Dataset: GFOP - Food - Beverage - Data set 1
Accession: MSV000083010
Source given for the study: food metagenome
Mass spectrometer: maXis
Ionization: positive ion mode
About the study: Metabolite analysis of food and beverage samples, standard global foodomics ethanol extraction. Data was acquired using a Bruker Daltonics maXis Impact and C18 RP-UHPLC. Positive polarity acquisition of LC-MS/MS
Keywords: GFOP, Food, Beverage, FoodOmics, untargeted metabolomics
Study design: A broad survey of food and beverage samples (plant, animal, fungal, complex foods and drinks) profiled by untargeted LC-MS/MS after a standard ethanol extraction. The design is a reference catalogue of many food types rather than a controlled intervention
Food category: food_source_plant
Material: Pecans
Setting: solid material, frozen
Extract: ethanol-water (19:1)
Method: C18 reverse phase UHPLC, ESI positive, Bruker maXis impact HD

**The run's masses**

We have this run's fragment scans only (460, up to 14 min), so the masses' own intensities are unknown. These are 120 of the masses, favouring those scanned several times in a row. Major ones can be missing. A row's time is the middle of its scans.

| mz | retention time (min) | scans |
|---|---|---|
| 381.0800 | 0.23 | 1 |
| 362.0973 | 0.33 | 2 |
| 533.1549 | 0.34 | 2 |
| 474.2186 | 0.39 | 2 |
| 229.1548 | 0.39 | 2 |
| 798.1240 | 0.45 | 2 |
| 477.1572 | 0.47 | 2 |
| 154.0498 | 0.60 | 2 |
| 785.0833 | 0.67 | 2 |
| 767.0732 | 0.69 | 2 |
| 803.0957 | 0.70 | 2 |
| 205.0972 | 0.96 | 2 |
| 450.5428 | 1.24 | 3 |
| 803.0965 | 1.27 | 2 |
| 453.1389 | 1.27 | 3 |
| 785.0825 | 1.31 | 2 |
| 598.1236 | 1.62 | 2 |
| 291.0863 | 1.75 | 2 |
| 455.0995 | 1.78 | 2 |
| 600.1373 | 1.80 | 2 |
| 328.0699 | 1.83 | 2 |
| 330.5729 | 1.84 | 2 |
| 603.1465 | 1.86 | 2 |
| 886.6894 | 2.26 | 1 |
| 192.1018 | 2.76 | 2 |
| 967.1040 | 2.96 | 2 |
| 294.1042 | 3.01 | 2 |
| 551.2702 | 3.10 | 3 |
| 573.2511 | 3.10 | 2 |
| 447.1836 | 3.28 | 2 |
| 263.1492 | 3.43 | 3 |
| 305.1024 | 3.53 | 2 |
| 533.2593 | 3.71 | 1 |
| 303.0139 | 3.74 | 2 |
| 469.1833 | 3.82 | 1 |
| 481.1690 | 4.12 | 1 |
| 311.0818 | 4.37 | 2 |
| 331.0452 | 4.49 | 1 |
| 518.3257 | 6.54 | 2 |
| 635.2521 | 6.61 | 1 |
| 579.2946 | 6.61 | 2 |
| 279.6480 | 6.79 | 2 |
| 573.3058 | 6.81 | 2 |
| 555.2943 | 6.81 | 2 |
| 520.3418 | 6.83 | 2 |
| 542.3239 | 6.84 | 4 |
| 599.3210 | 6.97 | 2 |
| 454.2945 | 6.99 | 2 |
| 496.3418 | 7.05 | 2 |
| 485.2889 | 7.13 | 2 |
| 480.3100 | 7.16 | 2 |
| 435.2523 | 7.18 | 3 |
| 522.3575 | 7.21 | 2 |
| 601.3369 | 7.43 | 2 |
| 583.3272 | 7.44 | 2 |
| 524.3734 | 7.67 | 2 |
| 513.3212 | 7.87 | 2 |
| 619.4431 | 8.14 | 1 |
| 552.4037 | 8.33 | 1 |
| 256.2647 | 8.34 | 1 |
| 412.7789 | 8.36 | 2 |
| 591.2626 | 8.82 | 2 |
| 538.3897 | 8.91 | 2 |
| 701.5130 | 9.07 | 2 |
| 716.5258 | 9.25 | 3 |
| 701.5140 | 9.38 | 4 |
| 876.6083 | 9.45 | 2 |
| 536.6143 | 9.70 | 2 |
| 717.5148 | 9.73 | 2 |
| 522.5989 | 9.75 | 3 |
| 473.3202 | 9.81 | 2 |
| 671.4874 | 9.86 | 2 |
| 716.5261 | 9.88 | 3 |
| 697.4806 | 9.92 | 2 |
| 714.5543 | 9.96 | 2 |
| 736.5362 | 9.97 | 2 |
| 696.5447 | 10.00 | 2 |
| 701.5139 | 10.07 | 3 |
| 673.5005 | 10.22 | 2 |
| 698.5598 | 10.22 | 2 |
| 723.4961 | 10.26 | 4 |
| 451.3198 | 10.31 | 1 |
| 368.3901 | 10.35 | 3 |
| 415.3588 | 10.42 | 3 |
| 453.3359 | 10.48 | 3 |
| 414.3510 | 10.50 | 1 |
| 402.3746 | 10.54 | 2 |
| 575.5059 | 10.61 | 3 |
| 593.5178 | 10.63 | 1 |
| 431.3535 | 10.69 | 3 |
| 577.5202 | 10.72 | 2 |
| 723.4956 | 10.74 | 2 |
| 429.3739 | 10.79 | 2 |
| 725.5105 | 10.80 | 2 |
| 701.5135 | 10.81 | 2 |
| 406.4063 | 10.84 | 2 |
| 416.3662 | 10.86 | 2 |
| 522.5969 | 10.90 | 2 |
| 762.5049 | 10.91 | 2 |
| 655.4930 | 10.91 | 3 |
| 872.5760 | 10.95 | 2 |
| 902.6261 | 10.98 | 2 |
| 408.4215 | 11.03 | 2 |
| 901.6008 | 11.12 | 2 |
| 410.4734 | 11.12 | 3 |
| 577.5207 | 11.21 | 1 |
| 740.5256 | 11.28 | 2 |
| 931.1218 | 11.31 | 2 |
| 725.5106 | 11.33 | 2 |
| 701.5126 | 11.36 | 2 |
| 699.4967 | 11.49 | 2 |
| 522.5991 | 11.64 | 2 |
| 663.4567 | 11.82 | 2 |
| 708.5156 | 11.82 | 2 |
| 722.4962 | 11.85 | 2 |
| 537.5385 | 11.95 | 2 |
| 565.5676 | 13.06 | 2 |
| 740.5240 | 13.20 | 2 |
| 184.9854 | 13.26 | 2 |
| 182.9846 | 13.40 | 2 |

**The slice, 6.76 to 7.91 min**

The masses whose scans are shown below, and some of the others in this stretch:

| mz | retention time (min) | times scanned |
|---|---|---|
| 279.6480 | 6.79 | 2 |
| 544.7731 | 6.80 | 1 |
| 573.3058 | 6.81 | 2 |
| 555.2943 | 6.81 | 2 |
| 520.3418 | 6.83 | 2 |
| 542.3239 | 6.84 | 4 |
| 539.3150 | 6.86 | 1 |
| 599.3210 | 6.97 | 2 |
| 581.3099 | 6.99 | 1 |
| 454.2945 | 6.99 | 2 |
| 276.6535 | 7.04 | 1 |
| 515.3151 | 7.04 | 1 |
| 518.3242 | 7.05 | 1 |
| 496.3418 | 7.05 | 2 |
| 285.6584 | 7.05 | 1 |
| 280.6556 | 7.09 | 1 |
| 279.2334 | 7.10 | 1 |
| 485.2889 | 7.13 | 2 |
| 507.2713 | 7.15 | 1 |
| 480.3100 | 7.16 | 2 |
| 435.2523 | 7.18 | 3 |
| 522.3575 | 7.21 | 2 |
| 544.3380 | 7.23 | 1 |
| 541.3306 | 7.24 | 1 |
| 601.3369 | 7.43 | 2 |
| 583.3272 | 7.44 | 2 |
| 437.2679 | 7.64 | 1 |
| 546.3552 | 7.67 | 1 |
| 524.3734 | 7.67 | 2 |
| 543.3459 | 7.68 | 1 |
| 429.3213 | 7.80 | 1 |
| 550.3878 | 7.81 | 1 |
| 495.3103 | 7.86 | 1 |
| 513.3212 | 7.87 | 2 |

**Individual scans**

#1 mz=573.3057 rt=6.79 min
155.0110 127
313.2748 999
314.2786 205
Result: Probably LPI 16:0, C25H49O12P, as [M+H]+.
Peak assignments:
- 155.0110 C3H8O5P+
- 313.2748 C19H37O3+

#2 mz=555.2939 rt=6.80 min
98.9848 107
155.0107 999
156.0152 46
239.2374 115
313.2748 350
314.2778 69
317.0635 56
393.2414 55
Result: Probably LPI 16:0, C25H49O12P, as [M+H-H2O]+.
Peak assignments:
- 98.9848 H4O4P+
- 155.0107 C3H8O5P+
- 239.2374 C16H31O+
- 313.2748 C19H37O3+
- 317.0635 C9H18O10P+
- 393.2414 C19H38O6P+

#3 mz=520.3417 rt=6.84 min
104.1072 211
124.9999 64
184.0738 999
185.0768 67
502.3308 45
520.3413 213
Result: lysophosphatidylcholine; LPC 18:2; C26H50NO7P; [M+H]+. Double-bond position and branching are not determined.
Peak assignments:
- 104.1072 C5H14NO+
- 124.9999 C2H6O4P+
- 184.0738 C5H15NO4P+
- 502.3308 C26H49NO6P+ (loss of H2O)
- 520.3413 C26H51NO7P+ (precursor)

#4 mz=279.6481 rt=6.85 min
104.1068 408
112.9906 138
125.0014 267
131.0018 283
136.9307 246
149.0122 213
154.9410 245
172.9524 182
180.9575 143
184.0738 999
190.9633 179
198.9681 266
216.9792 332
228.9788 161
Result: Unknown.

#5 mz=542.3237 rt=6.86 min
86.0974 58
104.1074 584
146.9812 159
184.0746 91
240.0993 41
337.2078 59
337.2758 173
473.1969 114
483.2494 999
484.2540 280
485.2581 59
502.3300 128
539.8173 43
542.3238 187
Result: Elutes with scan 3, and together they fit one molecule, C26H50NO7P, as [M+H]+ there and [M+Na]+ here. The ion is then C26H50NNaO7P+.
Peak assignments:
- 86.0974 C5H12N+
- 104.1074 C5H14NO+
- 146.9812 C2H5NaO4P+
- 337.2758 C21H37O3+
- 483.2494 C23H41NaO7P+ (loss of C3H9N)
- 542.3238 C26H50NNaO7P+ (precursor)

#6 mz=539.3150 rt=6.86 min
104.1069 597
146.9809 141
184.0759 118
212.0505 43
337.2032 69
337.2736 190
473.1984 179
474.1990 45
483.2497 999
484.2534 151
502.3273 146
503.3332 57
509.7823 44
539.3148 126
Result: Neutral losses: C4H8 to 483.2497. Low-mass fragments fit 104.1069 C5H14NO+.

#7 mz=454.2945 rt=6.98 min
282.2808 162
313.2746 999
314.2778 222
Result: [M+H]+ of LPE 16:0, C21H44NO7P (rule-based lipid annotation).
Peak assignments:
- 282.2808 C18H36NO+
- 313.2746 C19H37O3+

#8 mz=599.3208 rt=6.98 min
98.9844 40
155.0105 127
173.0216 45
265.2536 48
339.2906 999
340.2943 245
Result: Ion C27H52O12P+, likely [M+H]+ of C27H51O12P; structure open. Class: Glycerophospholipids.
Peak assignments:
- 98.9844 H4O4P+
- 155.0105 C3H8O5P+
- 173.0216 C3H10O6P+
- 265.2536 C18H33O+
- 339.2906 C21H39O3+

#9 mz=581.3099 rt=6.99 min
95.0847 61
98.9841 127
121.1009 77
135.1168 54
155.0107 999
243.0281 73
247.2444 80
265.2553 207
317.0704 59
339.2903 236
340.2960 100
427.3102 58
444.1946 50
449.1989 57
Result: Appears at about the same time as scan 8, and the two masses fit one molecule, C27H51O12P, as [M+H]+ there and [M+H-H2O]+ here. A weak lead: LPI 18:1, C27H51O12P, [M+H-H2O]+. A better scan would help confirm this.
Peak assignments:
- 95.0847 C7H11+
- 98.9841 H4O4P+
- 121.1009 C9H13+
- 135.1168 C10H15+
- 155.0107 C3H8O5P+
- 339.2903 C21H39O3+

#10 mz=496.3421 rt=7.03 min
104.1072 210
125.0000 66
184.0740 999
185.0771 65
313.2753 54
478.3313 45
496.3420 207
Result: Lipid: LPC 16:0 (C24H50NO7P, [M+H]+).
Peak assignments:
- 104.1072 C5H14NO+
- 125.0000 C2H6O4P+
- 184.0740 C5H15NO4P+
- 313.2753 C19H37O3+
- 478.3313 C24H49NO6P+ (loss of H2O)
- 496.3420 C24H51NO7P+ (precursor)

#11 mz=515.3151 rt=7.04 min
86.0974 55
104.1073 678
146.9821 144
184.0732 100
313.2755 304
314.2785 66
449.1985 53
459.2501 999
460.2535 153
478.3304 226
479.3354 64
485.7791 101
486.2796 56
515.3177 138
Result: Neutral losses: C4H8 to 459.2501. Low-mass fragments fit 104.1073 C5H14NO+, 86.0974 C5H12N+.

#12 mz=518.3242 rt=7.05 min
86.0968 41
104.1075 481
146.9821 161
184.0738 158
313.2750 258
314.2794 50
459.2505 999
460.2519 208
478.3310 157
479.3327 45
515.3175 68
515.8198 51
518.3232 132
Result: Appears at about the same time as scan 10, and together they fit one molecule, C24H50NO7P, as [M+H]+ there and [M+Na]+ here. [M+Na]+ of C24H50NO7P. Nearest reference: LPC 16:0; the fit is partial.
Peak assignments:
- 86.0968 C5H12N+
- 104.1075 C5H14NO+
- 146.9821 C2H5NaO4P+
- 313.2750 C19H37O3+
- 459.2505 C21H41NaO7P+ (loss of C3H9N)

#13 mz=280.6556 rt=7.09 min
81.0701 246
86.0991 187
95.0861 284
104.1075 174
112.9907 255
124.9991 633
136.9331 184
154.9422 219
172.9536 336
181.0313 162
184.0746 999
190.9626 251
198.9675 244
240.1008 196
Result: Reads as inorganic or metal-containing ion. A better scan would help confirm this.

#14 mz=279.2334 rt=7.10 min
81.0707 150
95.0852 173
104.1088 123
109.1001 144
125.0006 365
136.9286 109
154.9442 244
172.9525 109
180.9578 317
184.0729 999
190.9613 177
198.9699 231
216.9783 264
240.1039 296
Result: Low-mass fragments fit 95.0852 C7H11+, 81.0707 C6H9+.

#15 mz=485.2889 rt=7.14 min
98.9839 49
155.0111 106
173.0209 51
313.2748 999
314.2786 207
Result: [M+H]+ of LPG 16:0, C22H45O9P; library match, given at the level the spectrum supports. Class: lysophosphatidylglycerol.
Peak assignments:
- 155.0111 C3H8O5P+
- 173.0209 C3H10O6P+
- 313.2748 C19H37O3+

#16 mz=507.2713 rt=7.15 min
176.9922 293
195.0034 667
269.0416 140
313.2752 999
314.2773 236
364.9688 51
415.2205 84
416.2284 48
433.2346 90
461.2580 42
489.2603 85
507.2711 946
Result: Appears at about the same time as scan 15, and together they fit one molecule, C22H45O9P, as [M+H]+ there and [M+Na]+ here. [M+Na]+ of LPG 16:0, C22H45O9P.
Peak assignments:
- 176.9922 C3H7NaO5P+
- 195.0034 C3H9NaO6P+
- 313.2752 C19H37O3+
- 415.2205 C19H37NaO6P+ (loss of C3H8O3)
- 489.2603 C22H43NaO8P+ (loss of H2O)
- 507.2711 C22H45NaO9P+ (precursor)

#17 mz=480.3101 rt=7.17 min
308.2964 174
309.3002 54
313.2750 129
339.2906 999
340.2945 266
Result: lysophosphatidylethanolamine; LPE 18:1; C23H46NO7P; [M+H]+.
Peak assignments:
- 308.2964 C20H38NO+
- 313.2750 C19H37O3+
- 339.2906 C21H39O3+

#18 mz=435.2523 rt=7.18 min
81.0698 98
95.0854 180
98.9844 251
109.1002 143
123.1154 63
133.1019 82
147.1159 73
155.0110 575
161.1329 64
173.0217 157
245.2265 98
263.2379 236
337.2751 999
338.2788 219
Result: A weak lead: LPA 18:2, C21H39O7P, [M+H]+.
Peak assignments:
- 81.0698 C6H9+
- 95.0854 C7H11+
- 98.9844 H4O4P+
- 109.1002 C8H13+
- 133.1019 C10H13+
- 147.1159 C11H15+
- 155.0110 C3H8O5P+
- 161.1329 C12H17+
- 173.0217 C3H10O6P+
- 245.2265 C18H29+
- 263.2379 C18H31O+
- 337.2751 C21H37O3+ (loss of H3PO4)

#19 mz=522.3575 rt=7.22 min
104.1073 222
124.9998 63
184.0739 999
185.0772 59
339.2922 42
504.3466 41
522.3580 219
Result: lysophosphatidylcholine; LPC 18:1; C26H52NO7P; [M+H]+.
Peak assignments:
- 104.1073 C5H14NO+
- 124.9998 C2H6O4P+
- 184.0739 C5H15NO4P+
- 504.3466 C26H51NO6P+ (loss of H2O)
- 522.3580 C26H53NO7P+ (precursor)

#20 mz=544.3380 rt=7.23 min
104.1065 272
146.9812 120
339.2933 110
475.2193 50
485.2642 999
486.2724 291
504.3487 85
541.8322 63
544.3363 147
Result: Appears at about the same time as scan 19, and together they fit one molecule, C26H52NO7P, as [M+H]+ there and [M+Na]+ here. That would make the ion C26H52NNaO7P+.
Peak assignments:
- 104.1065 C5H14NO+
- 146.9812 C2H5NaO4P+
- 339.2933 C24H37N+•
- 485.2642 C23H43NaO7P+ (loss of C3H9N)
- 504.3487 C26H51NO6P+ (loss of HNaO)
- 544.3363 C26H52NNaO7P+ (precursor)

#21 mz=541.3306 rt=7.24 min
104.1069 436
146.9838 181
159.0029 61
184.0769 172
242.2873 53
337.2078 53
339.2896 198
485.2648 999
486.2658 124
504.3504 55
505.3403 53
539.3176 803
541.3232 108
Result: Neutral losses: C4H8 to 485.2648. Low-mass fragments fit 104.1069 C5H14NO+.

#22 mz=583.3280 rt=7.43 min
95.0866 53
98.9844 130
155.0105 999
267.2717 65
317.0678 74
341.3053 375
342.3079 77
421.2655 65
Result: Probably LPI 18:0, C27H53O12P, as [M+H-H2O]+.
Peak assignments:
- 95.0866 C7H11+
- 98.9844 H4O4P+
- 155.0105 C3H8O5P+
- 341.3053 C21H41O3+

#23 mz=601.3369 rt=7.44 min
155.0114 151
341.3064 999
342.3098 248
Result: Probably LPI 18:0, C27H53O12P, as [M+H]+.
Peak assignments:
- 155.0114 C3H8O5P+
- 341.3064 C21H41O3+

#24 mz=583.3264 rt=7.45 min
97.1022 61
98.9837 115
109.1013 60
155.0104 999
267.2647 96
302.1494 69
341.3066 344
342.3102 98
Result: Probably LPI 18:0, C27H53O12P, as [M+H-H2O]+.
Peak assignments:
- 97.1022 C7H13+
- 98.9837 H4O4P+
- 109.1013 C8H13+
- 155.0104 C3H8O5P+
- 341.3066 C21H41O3+

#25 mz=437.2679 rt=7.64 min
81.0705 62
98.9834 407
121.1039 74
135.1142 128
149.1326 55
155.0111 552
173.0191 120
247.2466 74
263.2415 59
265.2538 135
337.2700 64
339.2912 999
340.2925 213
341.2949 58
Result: [M+H]+ of C21H41O7P. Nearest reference: LPA 18:1; the fit is partial. Belongs to lysophosphatidic acid.
Peak assignments:
- 81.0705 C6H9+
- 98.9834 H4O4P+
- 149.1326 C11H17+
- 155.0111 C3H8O5P+
- 265.2538 C18H33O+
- 339.2912 C21H39O3+ (loss of H3PO4)

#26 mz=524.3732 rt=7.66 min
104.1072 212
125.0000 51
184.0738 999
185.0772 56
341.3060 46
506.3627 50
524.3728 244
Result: Fragments are those of a lysophosphatidylcholine. Mass fits LPC 18:0, C26H54NO7P, as [M+H]+. Branching and the place of the chain on the backbone are not determined.
Peak assignments:
- 104.1072 C5H14NO+
- 125.0000 C2H6O4P+
- 184.0738 C5H15NO4P+
- 341.3060 C21H41O3+
- 506.3627 C26H53NO6P+ (loss of H2O)
- 524.3728 C26H55NO7P+ (precursor)

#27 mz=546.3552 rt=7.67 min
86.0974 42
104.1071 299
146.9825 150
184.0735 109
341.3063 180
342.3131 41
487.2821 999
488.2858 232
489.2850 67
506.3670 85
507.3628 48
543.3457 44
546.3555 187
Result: Appears at about the same time as scan 26, and together they fit one molecule, C26H54NO7P, as [M+H]+ there and [M+Na]+ here. Level 3: C26H54NO7P | [M+Na]+ | LPC 18:0 or isomer. The spectrum gives chain length, not branching or attachment site.
Peak assignments:
- 86.0974 C5H12N+
- 104.1071 C5H14NO+
- 146.9825 C2H5NaO4P+
- 341.3063 C21H41O3+
- 487.2821 C23H45NaO7P+ (loss of C3H9N)

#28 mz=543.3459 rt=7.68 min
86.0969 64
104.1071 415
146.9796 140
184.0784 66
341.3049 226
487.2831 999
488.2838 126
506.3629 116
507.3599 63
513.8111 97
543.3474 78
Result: Tentative composition C24H52N2O9P+. This ion alone may not settle the call. Much of the strong signal is not assigned to this ion.

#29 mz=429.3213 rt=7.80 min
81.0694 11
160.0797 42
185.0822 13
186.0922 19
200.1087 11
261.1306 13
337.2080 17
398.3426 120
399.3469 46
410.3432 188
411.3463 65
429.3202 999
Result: Ion formula C24H45O6+; adduct and structure open. A better scan would help confirm this.

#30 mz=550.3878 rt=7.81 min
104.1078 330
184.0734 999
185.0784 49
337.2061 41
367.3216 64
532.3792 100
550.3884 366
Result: Fragments are those of a lysophosphatidylcholine. Mass fits LPC 20:1, C28H56NO7P, as [M+H]+. Double-bond position and branching are not determined.
Peak assignments:
- 104.1078 C5H14NO+
- 184.0734 C5H15NO4P+
- 367.3216 C23H43O3+
- 532.3792 C28H55NO6P+ (loss of H2O)
- 550.3884 C28H57NO7P+ (precursor)

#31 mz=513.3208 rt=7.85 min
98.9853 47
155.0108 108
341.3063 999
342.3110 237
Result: Probably LPG 18:0, C24H49O9P, as [M+H]+.
Peak assignments:
- 98.9853 H4O4P+
- 155.0108 C3H8O5P+
- 341.3063 C21H41O3+

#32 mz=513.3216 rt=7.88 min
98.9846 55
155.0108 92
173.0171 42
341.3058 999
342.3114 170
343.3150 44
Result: Probably LPG 18:0, C24H49O9P, as [M+H]+.
Peak assignments:
- 98.9846 H4O4P+
- 155.0108 C3H8O5P+
- 341.3058 C21H41O3+

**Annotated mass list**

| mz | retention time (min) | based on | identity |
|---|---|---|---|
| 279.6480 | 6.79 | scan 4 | unlabelled |
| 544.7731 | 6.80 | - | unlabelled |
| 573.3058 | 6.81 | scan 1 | likely LPI 16:0, C25H49O12P [M+H]+ |
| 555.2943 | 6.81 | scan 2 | likely LPI 16:0, C25H49O12P [M+H-H2O]+ |
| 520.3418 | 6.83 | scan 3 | LPC 18:2, C26H50NO7P [M+H]+ |
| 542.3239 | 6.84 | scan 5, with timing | probably [M+Na]+ of the molecule that gives 520.3418 (LPC 18:2) |
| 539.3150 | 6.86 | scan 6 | unlabelled |
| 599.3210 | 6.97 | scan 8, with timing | probably [M+H]+ of the molecule that gives 581.3099 (tentatively LPI 18:1) |
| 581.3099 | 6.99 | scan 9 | tentatively LPI 18:1, C27H51O12P [M+H-H2O]+ |
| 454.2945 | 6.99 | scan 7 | LPE 16:0, C21H44NO7P [M+H]+ |
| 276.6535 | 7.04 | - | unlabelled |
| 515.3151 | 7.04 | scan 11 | unlabelled |
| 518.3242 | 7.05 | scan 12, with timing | probably [M+Na]+ of the molecule that gives 496.3418 (LPC 16:0) |
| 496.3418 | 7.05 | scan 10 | LPC 16:0, C24H50NO7P [M+H]+ |
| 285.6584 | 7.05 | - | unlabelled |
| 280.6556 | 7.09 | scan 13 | probably an inorganic or metal-containing ion |
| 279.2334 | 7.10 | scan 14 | unlabelled |
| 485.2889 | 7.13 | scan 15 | putatively LPG 16:0, C22H45O9P [M+H]+ |
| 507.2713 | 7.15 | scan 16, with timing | probably [M+Na]+ of the molecule that gives 485.2889 (putatively LPG 16:0) |
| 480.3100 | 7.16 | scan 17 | LPE 18:1, C23H46NO7P [M+H]+ |
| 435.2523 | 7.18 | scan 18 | tentatively LPA 18:2, C21H39O7P [M+H]+ |
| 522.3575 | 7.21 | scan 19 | LPC 18:1, C26H52NO7P [M+H]+ |
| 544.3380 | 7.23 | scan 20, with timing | probably [M+Na]+ of the molecule that gives 522.3575 (LPC 18:1) |
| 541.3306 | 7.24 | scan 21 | unlabelled |
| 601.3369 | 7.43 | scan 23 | likely LPI 18:0, C27H53O12P [M+H]+ |
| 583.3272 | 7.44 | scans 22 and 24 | likely LPI 18:0, C27H53O12P [M+H-H2O]+ |
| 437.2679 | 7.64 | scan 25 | tentatively LPA 18:1 or an isomer, C21H41O7P [M+H]+ |
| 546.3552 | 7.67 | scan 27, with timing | probably [M+Na]+ of the molecule that gives 524.3734 (LPC 18:0) |
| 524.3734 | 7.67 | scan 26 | LPC 18:0, C26H54NO7P [M+H]+ |
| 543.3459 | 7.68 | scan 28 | tentatively C24H52N2O9P+ (the spectrum may be mixed) |
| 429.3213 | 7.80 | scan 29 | probably C24H45O6+ |
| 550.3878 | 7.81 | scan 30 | LPC 20:1, C28H56NO7P [M+H]+ |
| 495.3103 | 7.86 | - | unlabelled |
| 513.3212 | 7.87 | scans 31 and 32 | likely LPG 18:0, C24H49O9P [M+H]+ |

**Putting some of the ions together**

- At 6.83 min, 2 masses probably come from one molecule, LPC 18:2 (C26H50NO7P): 520.3418 [M+H]+ and 542.3239 [M+Na]+.
- At 6.99 min, 2 masses probably come from one molecule, tentatively LPI 18:1 (C27H51O12P): 581.3099 [M+H-H2O]+ and 599.3210 [M+H]+.
- At 7.05 min, 2 masses probably come from one molecule, LPC 16:0 (C24H50NO7P): 496.3418 [M+H]+ and 518.3242 [M+Na]+.
- At 7.13 min, 2 masses probably come from one molecule, putatively LPG 16:0 (C22H45O9P): 485.2889 [M+H]+ and 507.2713 [M+Na]+.
- At 7.21 min, 2 masses probably come from one molecule, LPC 18:1 (C26H52NO7P): 522.3575 [M+H]+ and 544.3380 [M+Na]+.
- At 7.67 min, 2 masses probably come from one molecule, LPC 18:0 (C26H54NO7P): 524.3734 [M+H]+ and 546.3552 [M+Na]+.